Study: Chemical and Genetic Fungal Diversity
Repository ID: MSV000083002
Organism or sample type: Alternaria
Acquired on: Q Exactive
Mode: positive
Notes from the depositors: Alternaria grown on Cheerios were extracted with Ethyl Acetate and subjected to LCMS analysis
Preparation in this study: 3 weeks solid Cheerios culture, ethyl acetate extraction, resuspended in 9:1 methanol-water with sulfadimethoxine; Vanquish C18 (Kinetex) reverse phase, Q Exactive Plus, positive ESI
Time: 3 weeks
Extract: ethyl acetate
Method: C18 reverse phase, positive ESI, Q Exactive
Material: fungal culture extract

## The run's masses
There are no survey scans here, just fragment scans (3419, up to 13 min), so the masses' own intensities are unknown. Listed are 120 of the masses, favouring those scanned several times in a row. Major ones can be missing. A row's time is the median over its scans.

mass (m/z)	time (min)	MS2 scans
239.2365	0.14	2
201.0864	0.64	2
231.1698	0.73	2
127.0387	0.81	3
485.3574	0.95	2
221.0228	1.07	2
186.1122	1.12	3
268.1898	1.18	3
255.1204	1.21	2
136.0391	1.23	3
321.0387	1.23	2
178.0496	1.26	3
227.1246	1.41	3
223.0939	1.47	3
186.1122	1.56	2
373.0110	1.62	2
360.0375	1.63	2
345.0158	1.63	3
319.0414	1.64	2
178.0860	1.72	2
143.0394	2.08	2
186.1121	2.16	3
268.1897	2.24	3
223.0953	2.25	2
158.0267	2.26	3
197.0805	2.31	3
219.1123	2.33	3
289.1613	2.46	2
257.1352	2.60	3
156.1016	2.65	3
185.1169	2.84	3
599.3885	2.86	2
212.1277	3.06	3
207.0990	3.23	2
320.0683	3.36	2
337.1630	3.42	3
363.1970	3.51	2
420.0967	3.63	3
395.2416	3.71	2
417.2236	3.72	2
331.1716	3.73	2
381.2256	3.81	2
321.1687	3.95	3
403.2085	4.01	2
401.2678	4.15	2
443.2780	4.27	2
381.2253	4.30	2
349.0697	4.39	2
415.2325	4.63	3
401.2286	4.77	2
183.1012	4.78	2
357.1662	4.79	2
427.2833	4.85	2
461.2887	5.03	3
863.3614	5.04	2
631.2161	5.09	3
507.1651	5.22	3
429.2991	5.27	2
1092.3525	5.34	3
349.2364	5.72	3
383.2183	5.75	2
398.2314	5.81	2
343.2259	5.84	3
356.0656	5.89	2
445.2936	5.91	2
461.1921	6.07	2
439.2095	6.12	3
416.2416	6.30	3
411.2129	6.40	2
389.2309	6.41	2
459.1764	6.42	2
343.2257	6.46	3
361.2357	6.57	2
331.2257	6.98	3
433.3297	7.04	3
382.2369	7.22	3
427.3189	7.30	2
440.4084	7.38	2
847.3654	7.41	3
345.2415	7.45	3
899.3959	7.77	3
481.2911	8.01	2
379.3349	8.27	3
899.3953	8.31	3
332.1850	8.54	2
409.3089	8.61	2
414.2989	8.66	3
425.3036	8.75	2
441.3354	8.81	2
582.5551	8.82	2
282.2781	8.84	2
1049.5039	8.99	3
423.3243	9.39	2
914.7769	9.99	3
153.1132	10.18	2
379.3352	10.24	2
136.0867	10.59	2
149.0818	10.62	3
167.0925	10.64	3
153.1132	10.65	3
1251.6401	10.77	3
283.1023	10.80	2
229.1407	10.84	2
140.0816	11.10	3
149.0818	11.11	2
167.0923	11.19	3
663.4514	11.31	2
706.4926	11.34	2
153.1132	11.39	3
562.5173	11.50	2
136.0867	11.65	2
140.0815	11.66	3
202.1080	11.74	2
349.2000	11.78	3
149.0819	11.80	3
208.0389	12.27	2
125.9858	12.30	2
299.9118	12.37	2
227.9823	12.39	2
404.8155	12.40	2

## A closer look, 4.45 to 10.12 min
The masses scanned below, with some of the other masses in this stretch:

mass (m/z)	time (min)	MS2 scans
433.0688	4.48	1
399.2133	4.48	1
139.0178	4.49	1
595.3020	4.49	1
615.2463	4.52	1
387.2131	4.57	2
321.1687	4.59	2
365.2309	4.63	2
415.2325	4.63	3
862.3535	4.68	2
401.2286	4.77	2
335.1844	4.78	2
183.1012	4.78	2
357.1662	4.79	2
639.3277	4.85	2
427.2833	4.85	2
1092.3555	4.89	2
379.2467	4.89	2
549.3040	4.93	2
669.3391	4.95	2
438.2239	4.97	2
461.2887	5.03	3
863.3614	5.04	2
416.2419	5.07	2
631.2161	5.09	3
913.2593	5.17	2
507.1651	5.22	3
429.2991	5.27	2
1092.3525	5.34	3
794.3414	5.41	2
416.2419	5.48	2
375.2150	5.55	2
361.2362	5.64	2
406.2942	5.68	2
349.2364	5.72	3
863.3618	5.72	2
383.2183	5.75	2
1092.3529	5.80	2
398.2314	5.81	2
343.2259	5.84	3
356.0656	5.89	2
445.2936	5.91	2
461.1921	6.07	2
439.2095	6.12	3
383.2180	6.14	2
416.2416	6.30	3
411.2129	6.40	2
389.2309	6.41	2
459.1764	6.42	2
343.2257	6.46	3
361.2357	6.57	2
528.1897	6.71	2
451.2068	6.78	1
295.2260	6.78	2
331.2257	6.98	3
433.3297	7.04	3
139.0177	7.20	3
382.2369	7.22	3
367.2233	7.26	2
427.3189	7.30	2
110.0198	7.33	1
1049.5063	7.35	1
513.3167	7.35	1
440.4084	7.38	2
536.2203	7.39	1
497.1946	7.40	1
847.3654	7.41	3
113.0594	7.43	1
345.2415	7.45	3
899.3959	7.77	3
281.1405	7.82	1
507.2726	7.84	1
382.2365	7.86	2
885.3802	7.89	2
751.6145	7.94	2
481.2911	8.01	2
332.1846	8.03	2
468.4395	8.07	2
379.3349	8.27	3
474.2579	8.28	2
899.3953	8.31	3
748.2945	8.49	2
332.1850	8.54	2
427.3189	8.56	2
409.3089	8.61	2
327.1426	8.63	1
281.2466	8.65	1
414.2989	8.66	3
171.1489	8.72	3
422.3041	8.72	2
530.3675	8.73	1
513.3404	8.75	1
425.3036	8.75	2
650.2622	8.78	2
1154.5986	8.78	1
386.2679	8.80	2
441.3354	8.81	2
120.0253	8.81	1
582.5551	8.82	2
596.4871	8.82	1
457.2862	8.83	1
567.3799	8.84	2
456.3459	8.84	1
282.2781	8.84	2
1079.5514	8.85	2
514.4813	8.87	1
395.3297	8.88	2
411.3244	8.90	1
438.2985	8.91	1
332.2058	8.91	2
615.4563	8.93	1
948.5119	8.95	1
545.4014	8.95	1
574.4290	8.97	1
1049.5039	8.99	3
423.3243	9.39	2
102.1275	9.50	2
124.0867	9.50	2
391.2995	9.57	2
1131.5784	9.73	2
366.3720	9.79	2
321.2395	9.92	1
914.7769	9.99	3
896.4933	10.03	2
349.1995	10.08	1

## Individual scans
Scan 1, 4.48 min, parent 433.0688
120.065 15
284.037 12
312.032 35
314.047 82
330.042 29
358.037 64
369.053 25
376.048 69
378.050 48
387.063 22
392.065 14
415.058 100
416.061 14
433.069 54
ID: Reads as iron adduct ion (FeC18H21N2O7+).

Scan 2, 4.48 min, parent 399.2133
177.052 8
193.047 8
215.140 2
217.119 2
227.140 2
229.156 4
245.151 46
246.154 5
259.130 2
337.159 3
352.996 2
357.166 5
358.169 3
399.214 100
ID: C22H32NaO5+; most likely C22H32O5 as [M+Na]+. No structure assigned.
Peak formulas, by exact mass: 399.214 = C22H32NaO5+ (precursor); 357.166 = C19H26NaO5+ (C3H6 lost); 245.151 = C14H22NaO2+; 229.156 = C14H22NaO+; 227.140 = C14H20NaO+; 217.119 = C12H18NaO2+; 215.140 = C13H20NaO+; 193.047 = C8H10NaO4+; 177.052 = C8H10NaO3+

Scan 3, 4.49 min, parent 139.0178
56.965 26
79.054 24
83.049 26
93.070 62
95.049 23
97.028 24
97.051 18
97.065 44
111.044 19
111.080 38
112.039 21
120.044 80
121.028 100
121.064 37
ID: Reads as calcium adduct ion (CaC4H7N2O+). A better scan would help confirm this.

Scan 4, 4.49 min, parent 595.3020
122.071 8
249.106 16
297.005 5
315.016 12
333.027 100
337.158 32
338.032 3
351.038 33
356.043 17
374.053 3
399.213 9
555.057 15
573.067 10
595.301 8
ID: Ion formula probably C36H44NaO6+. Another ion of the same compound would help confirm this. Much of the strong signal is not assigned to this ion.

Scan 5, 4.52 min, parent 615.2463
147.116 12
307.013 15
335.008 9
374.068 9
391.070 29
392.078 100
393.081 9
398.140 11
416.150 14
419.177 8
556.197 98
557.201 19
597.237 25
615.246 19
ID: Neutral losses: H2O to 597.237. By mass alone: 147.116 C11H15+.

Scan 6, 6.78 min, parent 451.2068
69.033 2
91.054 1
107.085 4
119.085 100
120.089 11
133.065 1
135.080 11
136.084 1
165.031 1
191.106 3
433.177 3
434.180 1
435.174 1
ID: Ion formula probably C25H32NaO6+. Another ion of the same compound would help confirm this.
Peak formulas, by exact mass: 135.080 = C9H11O+; 119.085 = C9H11+

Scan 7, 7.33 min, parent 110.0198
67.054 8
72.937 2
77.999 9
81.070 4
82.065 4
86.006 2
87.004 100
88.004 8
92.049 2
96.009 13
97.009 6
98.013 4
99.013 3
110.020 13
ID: Reads as inorganic or metal-containing ion. A better scan would help confirm this.

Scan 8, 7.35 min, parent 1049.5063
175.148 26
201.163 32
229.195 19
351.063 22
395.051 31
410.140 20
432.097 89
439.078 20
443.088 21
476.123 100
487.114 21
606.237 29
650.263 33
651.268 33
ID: Unassigned.

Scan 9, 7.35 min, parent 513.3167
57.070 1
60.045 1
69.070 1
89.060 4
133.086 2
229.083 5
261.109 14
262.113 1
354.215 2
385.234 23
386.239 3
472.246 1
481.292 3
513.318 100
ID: Ion formula probably C29H46NaO6+.
Peak formulas, by exact mass: 513.318 = C29H46NaO6+ (precursor); 481.292 = C28H42NaO5+ (CH4O lost); 385.234 = C22H34NaO4+; 354.215 = C21H31NaO3+•; 261.109 = C13H18NaO4+; 229.083 = C12H14NaO3+; 69.070 = C5H9+; 57.070 = C4H9+

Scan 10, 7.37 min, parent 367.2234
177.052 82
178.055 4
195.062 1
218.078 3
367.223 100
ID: Ion formula probably C22H32NaO3+. Likely class: Prenol lipids.
Ranked candidates for C22H32O3 [M+Na]+: Tricycloalternarene 4a, COC1CCC(=O)C2=C1OC1(C)CC=C(C(C)CCC=C(C)C)C1C2 0.19; Tricycloalternarene 4b, COC1CCC2=C(CC3C(C(C)CCC=C(C)C)=CCC3(C)O2)C1=O 0.16; other 0.65
Peak formulas, by exact mass: 367.223 = C22H32NaO3+ (precursor); 177.052 = C8H10NaO3+

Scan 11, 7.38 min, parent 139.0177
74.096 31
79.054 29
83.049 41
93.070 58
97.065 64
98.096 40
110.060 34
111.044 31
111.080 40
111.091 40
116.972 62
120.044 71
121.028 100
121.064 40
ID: Unassigned.

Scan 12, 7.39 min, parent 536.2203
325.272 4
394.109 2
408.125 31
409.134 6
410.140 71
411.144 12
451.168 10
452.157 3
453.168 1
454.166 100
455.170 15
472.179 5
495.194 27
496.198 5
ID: Formula candidates: C29H34N3O5S+, score 0.25.

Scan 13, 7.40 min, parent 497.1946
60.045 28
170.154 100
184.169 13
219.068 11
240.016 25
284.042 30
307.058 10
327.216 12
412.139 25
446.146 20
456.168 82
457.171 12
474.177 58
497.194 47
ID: By mass alone: 170.154 C10H20NO+, 60.045 C2H6NO+.

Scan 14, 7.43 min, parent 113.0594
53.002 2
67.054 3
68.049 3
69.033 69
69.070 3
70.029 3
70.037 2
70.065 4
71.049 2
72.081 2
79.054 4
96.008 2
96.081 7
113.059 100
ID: Tentatively (Hydroxyethyl)methacrylate, C=C(C)C(=O)OCCO (C6H10O3, [M+H-H2O]+).
Ranked candidates for C6H10O3 [M+H-H2O]+: (Hydroxyethyl)methacrylate, C=C(C)C(=O)OCCO 0.67; other 0.33
Peak formulas, by exact mass: 113.059 = C6H9O2+ (precursor); 69.070 = C5H9+ (CO2 lost); 69.033 = C4H5O+ (C2H4O lost); 67.054 = C5H7+ (CH2O2 lost)

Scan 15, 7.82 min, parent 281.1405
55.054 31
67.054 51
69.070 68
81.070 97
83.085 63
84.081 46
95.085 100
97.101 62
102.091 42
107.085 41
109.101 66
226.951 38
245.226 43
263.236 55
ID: Formula candidates: C15H22ClN2O+, score 0.16. By mass alone: 109.101 C8H13+, 107.085 C8H11+, 102.091 C5H12NO+, 97.101 C7H13+, 95.085 C7H11+, 84.081 C5H10N+, 83.085 C6H11+, 81.070 C6H9+, 69.070 C5H9+, 67.054 C5H7+, 55.054 C4H7+. Commonly read as 84.081 (lysine or pipecolate immonium), though other structures fit.

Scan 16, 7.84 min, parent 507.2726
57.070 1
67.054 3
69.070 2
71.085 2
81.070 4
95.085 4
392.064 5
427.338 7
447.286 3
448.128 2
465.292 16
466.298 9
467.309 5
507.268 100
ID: By mass alone: 95.085 C7H11+, 81.070 C6H9+, 71.085 C5H11+, 69.070 C5H9+, 67.054 C5H7+, 57.070 C4H9+.

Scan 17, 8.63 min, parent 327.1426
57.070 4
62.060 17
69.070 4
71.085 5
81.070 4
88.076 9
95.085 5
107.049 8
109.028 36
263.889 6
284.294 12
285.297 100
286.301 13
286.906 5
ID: Ion formula C16H23O7+; adduct and structure open. A better scan would help confirm this. Much of the strong signal is not assigned to this ion.

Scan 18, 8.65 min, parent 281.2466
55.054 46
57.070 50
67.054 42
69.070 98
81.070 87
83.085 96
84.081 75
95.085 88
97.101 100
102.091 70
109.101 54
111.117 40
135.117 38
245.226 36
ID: Neutral losses: 2 H2O to 245.226. By mass alone: 135.117 C10H15+, 111.117 C8H15+, 109.101 C8H13+, 97.101 C7H13+, 95.085 C7H11+, 83.085 C6H11+, 81.070 C6H9+, 69.070 C5H9+, 67.054 C5H7+, 57.070 C4H9+, 55.054 C4H7+.

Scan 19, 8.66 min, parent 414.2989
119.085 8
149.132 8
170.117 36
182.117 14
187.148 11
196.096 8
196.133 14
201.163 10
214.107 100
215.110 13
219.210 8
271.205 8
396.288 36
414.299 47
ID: C26H40NO3+; most likely C26H39NO3 as [M+H]+. No structure assigned.

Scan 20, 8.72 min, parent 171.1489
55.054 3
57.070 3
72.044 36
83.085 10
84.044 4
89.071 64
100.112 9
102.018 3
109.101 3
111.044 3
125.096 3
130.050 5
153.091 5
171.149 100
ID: Tentatively 3-Cyclohexyl-1,1-dimethylurea, CN(C)C(=O)NC1CCCCC1 (C9H18N2O, [M+H]+).
Ranked candidates for C9H18N2O [M+H]+: 3-Cyclohexyl-1,1-dimethylurea, CN(C)C(=O)NC1CCCCC1 0.63; other 0.37
Peak formulas, by exact mass: 171.149 = C9H19N2O+ (precursor); 125.096 = C8H13O+ (CH6N2 lost); 109.101 = C8H13+ (CH6N2O lost); 100.112 = C6H14N+ (C3H5NO lost); 89.071 = C3H9N2O+ (C6H10 lost); 84.044 = C4H6NO+ (C5H13N lost); 83.085 = C6H11+ (C3H8N2O lost); 72.044 = C3H6NO+ (C6H13N lost); 57.070 = C4H9+; 55.054 = C4H7+

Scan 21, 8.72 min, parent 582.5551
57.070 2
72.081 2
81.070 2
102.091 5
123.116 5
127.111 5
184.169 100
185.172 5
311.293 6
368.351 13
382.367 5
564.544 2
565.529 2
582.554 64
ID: Ion formula probably C35H72N3O3+. A better scan would help confirm this.
Peak formulas, by exact mass: 582.554 = C35H72N3O3+ (precursor); 382.367 = C24H48NO2+; 368.351 = C23H46NO2+; 311.293 = C20H39O2+; 184.169 = C11H22NO+; 127.111 = C8H15O+; 123.116 = C9H15+; 102.091 = C5H12NO+

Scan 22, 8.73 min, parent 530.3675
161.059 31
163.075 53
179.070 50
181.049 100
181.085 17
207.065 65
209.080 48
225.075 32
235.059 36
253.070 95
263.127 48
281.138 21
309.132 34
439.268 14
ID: C28H52NO8+; most likely C28H48O8 as [M+NH4]+. No structure assigned.
Peak formulas, by exact mass: 281.138 = C15H21O5+; 263.127 = C15H19O4+; 253.070 = C12H13O6+; 235.059 = C12H11O5+; 225.075 = C11H13O5+; 209.080 = C11H13O4+; 207.065 = C11H11O4+; 181.085 = C10H13O3+; 181.049 = C9H9O4+; 179.070 = C10H11O3+; 163.075 = C10H11O2+; 161.059 = C10H9O2+

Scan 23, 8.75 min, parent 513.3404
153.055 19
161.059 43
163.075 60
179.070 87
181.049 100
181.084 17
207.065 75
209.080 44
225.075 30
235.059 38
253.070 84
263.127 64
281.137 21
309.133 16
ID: Appears at about the same time as scan 22, and together they fit one molecule, C28H48O8, as [M+NH4]+ there and [M+H]+ here. That would make the ion C28H49O8+.
Peak formulas, by exact mass: 281.137 = C15H21O5+; 263.127 = C15H19O4+; 253.070 = C12H13O6+; 235.059 = C12H11O5+; 225.075 = C11H13O5+; 209.080 = C11H13O4+; 207.065 = C11H11O4+; 181.049 = C9H9O4+; 179.070 = C10H11O3+; 163.075 = C10H11O2+; 161.059 = C10H9O2+; 153.055 = C8H9O3+

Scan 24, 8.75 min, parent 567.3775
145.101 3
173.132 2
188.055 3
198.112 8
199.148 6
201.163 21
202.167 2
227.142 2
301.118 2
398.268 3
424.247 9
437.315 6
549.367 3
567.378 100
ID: Ion formula probably C34H51N2O5+. A better scan would help confirm this.
Peak formulas, by exact mass: 567.378 = C34H51N2O5+ (precursor); 549.367 = C34H49N2O4+ (H2O lost); 437.315 = C28H41N2O2+; 424.247 = C26H34NO4+; 398.268 = C25H36NO3+; 301.118 = C16H17N2O4+; 227.142 = C16H19O+; 201.163 = C15H21+; 199.148 = C15H19+; 198.112 = C10H16NO3+; 188.055 = C7H10NO5+; 173.132 = C13H17+; 145.101 = C11H13+

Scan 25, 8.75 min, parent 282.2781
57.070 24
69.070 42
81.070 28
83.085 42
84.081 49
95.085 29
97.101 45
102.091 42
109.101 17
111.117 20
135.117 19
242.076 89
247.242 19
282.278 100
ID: Ion formula C18H36NO+; adduct and structure open.
Peak formulas, by exact mass: 282.278 = C18H36NO+ (precursor); 247.242 = C18H31+ (H2O + NH3 lost); 135.117 = C10H15+; 111.117 = C8H15+; 109.101 = C8H13+; 102.091 = C5H12NO+; 97.101 = C7H13+; 95.085 = C7H11+; 84.081 = C5H10N+; 83.085 = C6H11+; 81.070 = C6H9+; 69.070 = C5H9+; 57.070 = C4H9+

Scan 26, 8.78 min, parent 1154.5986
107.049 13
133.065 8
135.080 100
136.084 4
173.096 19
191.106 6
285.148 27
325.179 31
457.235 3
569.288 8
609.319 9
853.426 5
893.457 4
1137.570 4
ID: Ion formula probably C72H84NO12+. Another ion of the same compound would help confirm this.
Peak formulas, by exact mass: 893.457 = C57H65O9+; 853.426 = C54H61O9+; 325.179 = C21H25O3+; 285.148 = C18H21O3+; 191.106 = C12H15O2+; 173.096 = C12H13O+; 135.080 = C9H11O+; 133.065 = C9H9O+; 107.049 = C7H7O+

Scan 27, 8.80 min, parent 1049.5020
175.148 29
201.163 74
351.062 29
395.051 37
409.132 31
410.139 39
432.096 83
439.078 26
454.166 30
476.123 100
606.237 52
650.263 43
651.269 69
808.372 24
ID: Unknown.

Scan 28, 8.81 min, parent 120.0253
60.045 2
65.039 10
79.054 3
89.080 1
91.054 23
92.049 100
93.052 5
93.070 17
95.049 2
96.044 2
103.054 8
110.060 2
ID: Unknown.

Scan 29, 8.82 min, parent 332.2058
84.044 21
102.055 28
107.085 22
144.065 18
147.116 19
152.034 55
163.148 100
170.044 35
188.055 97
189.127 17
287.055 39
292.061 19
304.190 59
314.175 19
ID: Ion formula probably C16H30NO6+. A better scan would help confirm this.
Peak formulas, by exact mass: 189.127 = C13H17O+; 188.055 = C7H10NO5+; 170.044 = C7H8NO4+; 163.148 = C12H19+; 152.034 = C7H6NO3+; 147.116 = C11H15+; 107.085 = C8H11+

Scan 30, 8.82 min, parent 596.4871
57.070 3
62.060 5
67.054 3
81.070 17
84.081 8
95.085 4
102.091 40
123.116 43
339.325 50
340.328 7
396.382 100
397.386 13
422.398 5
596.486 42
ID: C35H66NO6+; most likely C35H65NO6 as [M+H]+. No structure assigned.
Ranked candidates for C35H65NO6 [M+H]+: CCCCCCCCCCCCCCCCCCCC(=O)OCCN1C(C)(C)CC(OC(=O)CCC(=O)O)CC1(C)C (in silico) 0.15; other 0.85
Peak formulas, by exact mass: 596.486 = C35H66NO6+ (precursor); 422.398 = C27H52NO2+; 396.382 = C25H50NO2+; 339.325 = C22H43O2+; 123.116 = C9H15+; 102.091 = C5H12NO+; 95.085 = C7H11+; 84.081 = C5H10N+; 81.070 = C6H9+; 62.060 = C2H8NO+

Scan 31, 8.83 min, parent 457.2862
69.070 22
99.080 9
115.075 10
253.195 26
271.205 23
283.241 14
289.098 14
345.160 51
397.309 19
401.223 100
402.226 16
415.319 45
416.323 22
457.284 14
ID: Ion formula probably C28H42O3P+. A better scan would help confirm this.
Ranked candidates for C28H41O3P [M+H]+: CC(C)(C)c1cc(C(C)(C)C)c2op(O)oc3c(C(C)(C)C)cc(C(C)(C)C)cc3c2c1 0.15; other 0.85
Peak formulas, by exact mass: 457.284 = C28H42O3P+ (precursor); 401.223 = C24H34O3P+ (C4H8 lost); 345.160 = C20H26O3P+; 289.098 = C16H18O3P+; 283.241 = C21H31+; 253.195 = C19H25+; 69.070 = C5H9+

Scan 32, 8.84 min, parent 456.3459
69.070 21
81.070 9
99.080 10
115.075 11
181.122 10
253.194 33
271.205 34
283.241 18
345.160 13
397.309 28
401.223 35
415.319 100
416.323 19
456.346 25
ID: Ion formula probably C29H46NO3+.
Peak formulas, by exact mass: 456.346 = C29H46NO3+ (precursor); 415.319 = C27H43O3+ (C2H3N lost); 397.309 = C27H41O2+ (C2H5NO lost); 283.241 = C21H31+; 271.205 = C19H27O+; 253.194 = C19H25+; 181.122 = C11H17O2+; 115.075 = C6H11O2+; 99.080 = C6H11O+; 81.070 = C6H9+; 69.070 = C5H9+

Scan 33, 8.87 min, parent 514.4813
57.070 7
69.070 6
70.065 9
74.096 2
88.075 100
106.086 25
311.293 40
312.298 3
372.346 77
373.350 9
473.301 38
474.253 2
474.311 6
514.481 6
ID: Ion formula probably C31H64NO4+. Another ion of the same compound would help confirm this.
Peak formulas, by exact mass: 514.481 = C31H64NO4+ (precursor); 372.346 = C22H46NO3+; 311.293 = C20H39O2+; 106.086 = C4H12NO2+; 88.075 = C4H10NO+; 70.065 = C4H8N+; 69.070 = C5H9+; 57.070 = C4H9+

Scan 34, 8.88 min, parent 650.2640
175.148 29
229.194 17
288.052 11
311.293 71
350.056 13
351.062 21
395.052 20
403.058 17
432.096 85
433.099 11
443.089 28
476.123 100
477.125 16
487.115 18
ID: No confident match or formula.

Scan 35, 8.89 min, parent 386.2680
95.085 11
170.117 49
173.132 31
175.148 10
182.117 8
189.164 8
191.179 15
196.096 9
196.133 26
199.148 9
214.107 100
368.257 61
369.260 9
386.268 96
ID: C24H36NO3+; most likely C24H35NO3 as [M+H]+. No structure assigned.
Peak formulas, by exact mass: 386.268 = C24H36NO3+ (precursor); 368.257 = C24H34NO2+ (H2O lost); 199.148 = C15H19+; 196.133 = C11H18NO2+; 196.096 = C10H14NO3+; 191.179 = C14H23+; 189.164 = C14H21+; 182.117 = C10H16NO2+; 175.148 = C13H19+; 173.132 = C13H17+; 170.117 = C9H16NO2+; 95.085 = C7H11+

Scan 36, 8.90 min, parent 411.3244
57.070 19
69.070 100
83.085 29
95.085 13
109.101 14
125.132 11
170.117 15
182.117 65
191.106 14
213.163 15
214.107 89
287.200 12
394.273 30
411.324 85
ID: Ion formula C28H43O2+; adduct and structure open. A better scan would help confirm this.
Peak formulas, by exact mass: 411.324 = C28H43O2+ (precursor); 287.200 = C19H27O2+; 213.163 = C16H21+; 191.106 = C12H15O2+; 125.132 = C9H17+; 109.101 = C8H13+; 95.085 = C7H11+; 83.085 = C6H11+; 69.070 = C5H9+; 57.070 = C4H9+

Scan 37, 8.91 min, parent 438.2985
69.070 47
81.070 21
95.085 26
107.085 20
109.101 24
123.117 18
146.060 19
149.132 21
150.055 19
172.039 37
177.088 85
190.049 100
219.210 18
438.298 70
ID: C28H40NO3+; most likely C28H39NO3 as [M+H]+. No structure assigned.
Peak formulas, by exact mass: 438.298 = C28H40NO3+ (precursor); 219.210 = C16H27+; 190.049 = C10H8NO3+; 172.039 = C10H6NO2+; 150.055 = C8H8NO2+; 149.132 = C11H17+; 146.060 = C9H8NO+; 123.117 = C9H15+; 109.101 = C8H13+; 107.085 = C8H11+; 95.085 = C7H11+; 81.070 = C6H9+; 69.070 = C5H9+

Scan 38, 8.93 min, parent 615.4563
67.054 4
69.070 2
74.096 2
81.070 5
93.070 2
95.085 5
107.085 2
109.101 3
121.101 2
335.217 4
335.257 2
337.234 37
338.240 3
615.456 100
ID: C36H64NaO6+; most likely C36H64O6 as [M+Na]+. No structure assigned. A better scan would help confirm this.
Peak formulas, by exact mass: 615.456 = C36H64NaO6+ (precursor); 337.234 = C18H34NaO4+; 335.257 = C21H35O3+; 121.101 = C9H13+; 109.101 = C8H13+; 107.085 = C8H11+; 95.085 = C7H11+; 93.070 = C7H9+; 81.070 = C6H9+; 69.070 = C5H9+; 67.054 = C5H7+

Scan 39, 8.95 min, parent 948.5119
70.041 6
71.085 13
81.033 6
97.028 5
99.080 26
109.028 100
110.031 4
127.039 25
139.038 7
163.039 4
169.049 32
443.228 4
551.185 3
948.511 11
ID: Ion formula probably C46H78NO19+.
Peak formulas, by exact mass: 948.511 = C46H78NO19+ (precursor); 169.049 = C8H9O4+; 139.038 = C7H7O3+; 127.039 = C6H7O3+; 109.028 = C6H5O2+; 99.080 = C6H11O+; 97.028 = C5H5O2+; 81.033 = C5H5O+; 71.085 = C5H11+

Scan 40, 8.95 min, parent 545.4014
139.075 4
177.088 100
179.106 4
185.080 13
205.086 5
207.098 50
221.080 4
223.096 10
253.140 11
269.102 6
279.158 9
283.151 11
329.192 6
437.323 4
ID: Ion formula probably C28H58NaO8+. Another ion of the same compound would help confirm this.
Peak formulas, by exact mass: 329.192 = C15H30NaO6+; 185.080 = C9H13O4+; 179.106 = C11H15O2+; 139.075 = C8H11O2+

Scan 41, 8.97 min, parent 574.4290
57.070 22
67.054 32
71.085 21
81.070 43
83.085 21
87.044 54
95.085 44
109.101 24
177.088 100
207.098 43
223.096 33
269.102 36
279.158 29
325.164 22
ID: Ion formula probably C31H60NO8+. This spectrum alone may not be enough to confirm it.
Peak formulas, by exact mass: 279.158 = C16H23O4+; 269.102 = C13H17O6+; 223.096 = C12H15O4+; 109.101 = C8H13+; 95.085 = C7H11+; 87.044 = C4H7O2+; 83.085 = C6H11+; 81.070 = C6H9+; 71.085 = C5H11+; 67.054 = C5H7+; 57.070 = C4H9+

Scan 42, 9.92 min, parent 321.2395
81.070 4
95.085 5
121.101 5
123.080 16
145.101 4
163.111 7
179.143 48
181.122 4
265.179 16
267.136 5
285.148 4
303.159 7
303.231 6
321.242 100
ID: By mass alone: 121.101 C9H13+, 95.085 C7H11+, 81.070 C6H9+.

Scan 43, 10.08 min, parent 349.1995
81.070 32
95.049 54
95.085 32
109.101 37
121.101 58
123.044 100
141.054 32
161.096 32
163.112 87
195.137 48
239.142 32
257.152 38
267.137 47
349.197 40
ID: C20H29O5+; most likely C20H28O5 as [M+H]+. No structure assigned.
Peak formulas, by exact mass: 349.197 = C20H29O5+ (precursor); 267.137 = C18H19O2+; 257.152 = C17H21O2+ (C3H8O3 lost); 239.142 = C17H19O+; 195.137 = C12H19O2+; 163.112 = C11H15O+; 161.096 = C11H13O+; 141.054 = C7H9O3+; 123.044 = C7H7O2+; 121.101 = C9H13+; 109.101 = C8H13+; 95.085 = C7H11+; 95.049 = C6H7O+; 81.070 = C6H9+

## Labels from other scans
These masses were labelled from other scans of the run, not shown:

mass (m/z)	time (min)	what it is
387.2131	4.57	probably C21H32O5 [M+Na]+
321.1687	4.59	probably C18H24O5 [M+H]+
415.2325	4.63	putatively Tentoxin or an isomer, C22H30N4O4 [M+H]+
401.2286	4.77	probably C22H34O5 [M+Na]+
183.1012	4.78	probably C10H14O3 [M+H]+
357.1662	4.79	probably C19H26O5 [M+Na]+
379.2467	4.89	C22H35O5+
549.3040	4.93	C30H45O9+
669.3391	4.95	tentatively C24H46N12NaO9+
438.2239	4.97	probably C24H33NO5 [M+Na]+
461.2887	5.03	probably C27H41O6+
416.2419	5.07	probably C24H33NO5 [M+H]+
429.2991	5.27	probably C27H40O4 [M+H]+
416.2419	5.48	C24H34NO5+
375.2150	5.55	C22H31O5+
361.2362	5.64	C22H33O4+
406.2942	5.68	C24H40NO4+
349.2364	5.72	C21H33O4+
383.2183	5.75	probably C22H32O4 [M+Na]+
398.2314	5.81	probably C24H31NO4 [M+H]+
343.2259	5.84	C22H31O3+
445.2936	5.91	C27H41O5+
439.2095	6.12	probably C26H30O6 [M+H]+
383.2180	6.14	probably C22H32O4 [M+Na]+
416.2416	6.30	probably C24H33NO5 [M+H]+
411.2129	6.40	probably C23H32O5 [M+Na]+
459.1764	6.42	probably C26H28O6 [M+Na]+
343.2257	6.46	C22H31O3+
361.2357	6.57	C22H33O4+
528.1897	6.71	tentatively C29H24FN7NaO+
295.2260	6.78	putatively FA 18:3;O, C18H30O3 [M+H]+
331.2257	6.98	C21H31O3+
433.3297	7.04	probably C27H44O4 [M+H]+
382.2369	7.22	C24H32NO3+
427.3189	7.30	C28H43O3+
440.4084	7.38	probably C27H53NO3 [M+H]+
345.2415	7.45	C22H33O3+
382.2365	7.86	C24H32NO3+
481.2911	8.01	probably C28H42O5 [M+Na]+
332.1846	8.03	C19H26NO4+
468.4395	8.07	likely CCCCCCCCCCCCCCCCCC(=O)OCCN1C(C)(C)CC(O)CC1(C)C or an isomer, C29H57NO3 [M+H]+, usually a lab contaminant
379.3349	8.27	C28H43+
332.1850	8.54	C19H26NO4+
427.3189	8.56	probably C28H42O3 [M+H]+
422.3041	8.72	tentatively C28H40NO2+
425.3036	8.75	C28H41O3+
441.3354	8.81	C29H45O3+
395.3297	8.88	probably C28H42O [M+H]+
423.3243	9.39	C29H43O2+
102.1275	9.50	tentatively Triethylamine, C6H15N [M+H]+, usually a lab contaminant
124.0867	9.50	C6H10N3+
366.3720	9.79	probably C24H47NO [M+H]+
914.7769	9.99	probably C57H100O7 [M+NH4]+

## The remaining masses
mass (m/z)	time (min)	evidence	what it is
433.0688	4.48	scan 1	probably an iron adduct ion
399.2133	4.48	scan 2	probably C22H32O5 [M+Na]+
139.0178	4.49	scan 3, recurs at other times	probably a calcium adduct ion (perhaps background, or a peak's tail)
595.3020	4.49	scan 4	tentatively C36H44NaO6+ (the spectrum may be mixed)
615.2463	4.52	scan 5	not assigned
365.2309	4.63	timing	probably [M+H]+ of the molecule that gives 387.2131 (C21H32O5)
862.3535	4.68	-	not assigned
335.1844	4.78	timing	probably [M+H]+ of the molecule that gives 357.1662 (C19H26O5)
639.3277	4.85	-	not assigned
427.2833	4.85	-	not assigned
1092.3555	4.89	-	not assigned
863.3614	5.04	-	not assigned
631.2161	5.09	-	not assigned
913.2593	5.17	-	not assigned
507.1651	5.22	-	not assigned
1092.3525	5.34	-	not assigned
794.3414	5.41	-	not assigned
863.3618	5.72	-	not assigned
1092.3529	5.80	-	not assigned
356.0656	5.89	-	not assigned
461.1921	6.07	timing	probably [M+Na]+ of the molecule that gives 439.2095 (C26H30O6)
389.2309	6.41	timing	probably [M+H]+ of the molecule that gives 411.2129 (C23H32O5)
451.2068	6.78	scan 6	tentatively C25H32NaO6+
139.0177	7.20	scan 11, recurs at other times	not assigned (perhaps background, or a peak's tail)
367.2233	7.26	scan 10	tentatively C22H32NaO3+
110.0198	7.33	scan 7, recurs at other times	probably an inorganic or metal-containing ion (perhaps background, or a peak's tail)
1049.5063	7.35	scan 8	not assigned
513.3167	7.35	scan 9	tentatively C29H46NaO6+
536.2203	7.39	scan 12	not assigned
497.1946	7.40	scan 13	not assigned
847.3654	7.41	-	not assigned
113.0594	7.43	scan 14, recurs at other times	tentatively (Hydroxyethyl)methacrylate, C6H10O3 [M+H-H2O]+, usually a lab contaminant (perhaps background, or a peak's tail)
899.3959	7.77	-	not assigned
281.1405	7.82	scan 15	not assigned
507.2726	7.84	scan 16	not assigned
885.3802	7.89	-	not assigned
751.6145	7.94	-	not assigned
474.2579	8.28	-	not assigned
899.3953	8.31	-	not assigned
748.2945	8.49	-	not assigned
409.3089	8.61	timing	probably [M+H-H2O]+ of the molecule that gives 427.3189 (C28H42O3)
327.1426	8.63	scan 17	probably C16H23O7+ (the spectrum may be mixed)
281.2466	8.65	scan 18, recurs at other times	not assigned (perhaps background, or a peak's tail)
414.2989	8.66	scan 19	probably C26H39NO3 [M+H]+
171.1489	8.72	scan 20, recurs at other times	tentatively 3-Cyclohexyl-1,1-dimethylurea, C9H18N2O [M+H]+ (perhaps background, or a peak's tail)
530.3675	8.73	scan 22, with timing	probably [M+NH4]+ of the molecule that gives 513.3404 (C28H48O8)
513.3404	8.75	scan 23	probably C28H48O8 [M+H]+
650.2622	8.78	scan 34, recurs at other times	not assigned (perhaps background, or a peak's tail)
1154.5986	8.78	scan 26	tentatively C72H84NO12+
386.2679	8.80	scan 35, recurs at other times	probably C24H35NO3 [M+H]+ (perhaps background, or a peak's tail)
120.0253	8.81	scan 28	not assigned
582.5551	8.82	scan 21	tentatively C35H72N3O3+
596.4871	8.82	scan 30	probably C35H65NO6 [M+H]+
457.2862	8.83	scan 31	tentatively C28H42O3P+
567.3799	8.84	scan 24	tentatively C34H51N2O5+
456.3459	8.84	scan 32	tentatively C29H46NO3+
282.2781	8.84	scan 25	C18H36NO+
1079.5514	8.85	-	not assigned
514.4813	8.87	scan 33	tentatively C31H64NO4+
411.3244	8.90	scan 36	probably C28H43O2+
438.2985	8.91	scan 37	probably C28H39NO3 [M+H]+
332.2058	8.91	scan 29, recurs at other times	tentatively C16H30NO6+ (perhaps background, or a peak's tail)
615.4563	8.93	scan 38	probably C36H64O6 [M+Na]+
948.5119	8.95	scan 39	tentatively C46H78NO19+
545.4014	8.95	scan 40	tentatively C28H58NaO8+
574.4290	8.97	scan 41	tentatively C31H60NO8+
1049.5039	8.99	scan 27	not assigned
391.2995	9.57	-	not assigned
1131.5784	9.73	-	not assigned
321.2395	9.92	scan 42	not assigned
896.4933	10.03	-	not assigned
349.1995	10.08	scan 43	probably C20H28O5 [M+H]+

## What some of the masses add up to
- At 4.57 min, 2 masses probably come from one molecule, C21H32O5: 387.2131 [M+Na]+ and 365.2309 [M+H]+.
- At 4.79 min, 2 masses probably come from one molecule, C19H26O5: 357.1662 [M+Na]+ and 335.1844 [M+H]+.
- At 6.12 min, 2 masses probably come from one molecule, C26H30O6: 439.2095 [M+H]+ and 461.1921 [M+Na]+.
- At 6.40 min, 2 masses probably come from one molecule, C23H32O5: 411.2129 [M+Na]+ and 389.2309 [M+H]+.
- At 8.56 min, 2 masses probably come from one molecule, C28H42O3: 427.3189 [M+H]+ and 409.3089 [M+H-H2O]+.
- At 8.75 min, 2 masses probably come from one molecule, C28H48O8: 513.3404 [M+H]+ and 530.3675 [M+NH4]+.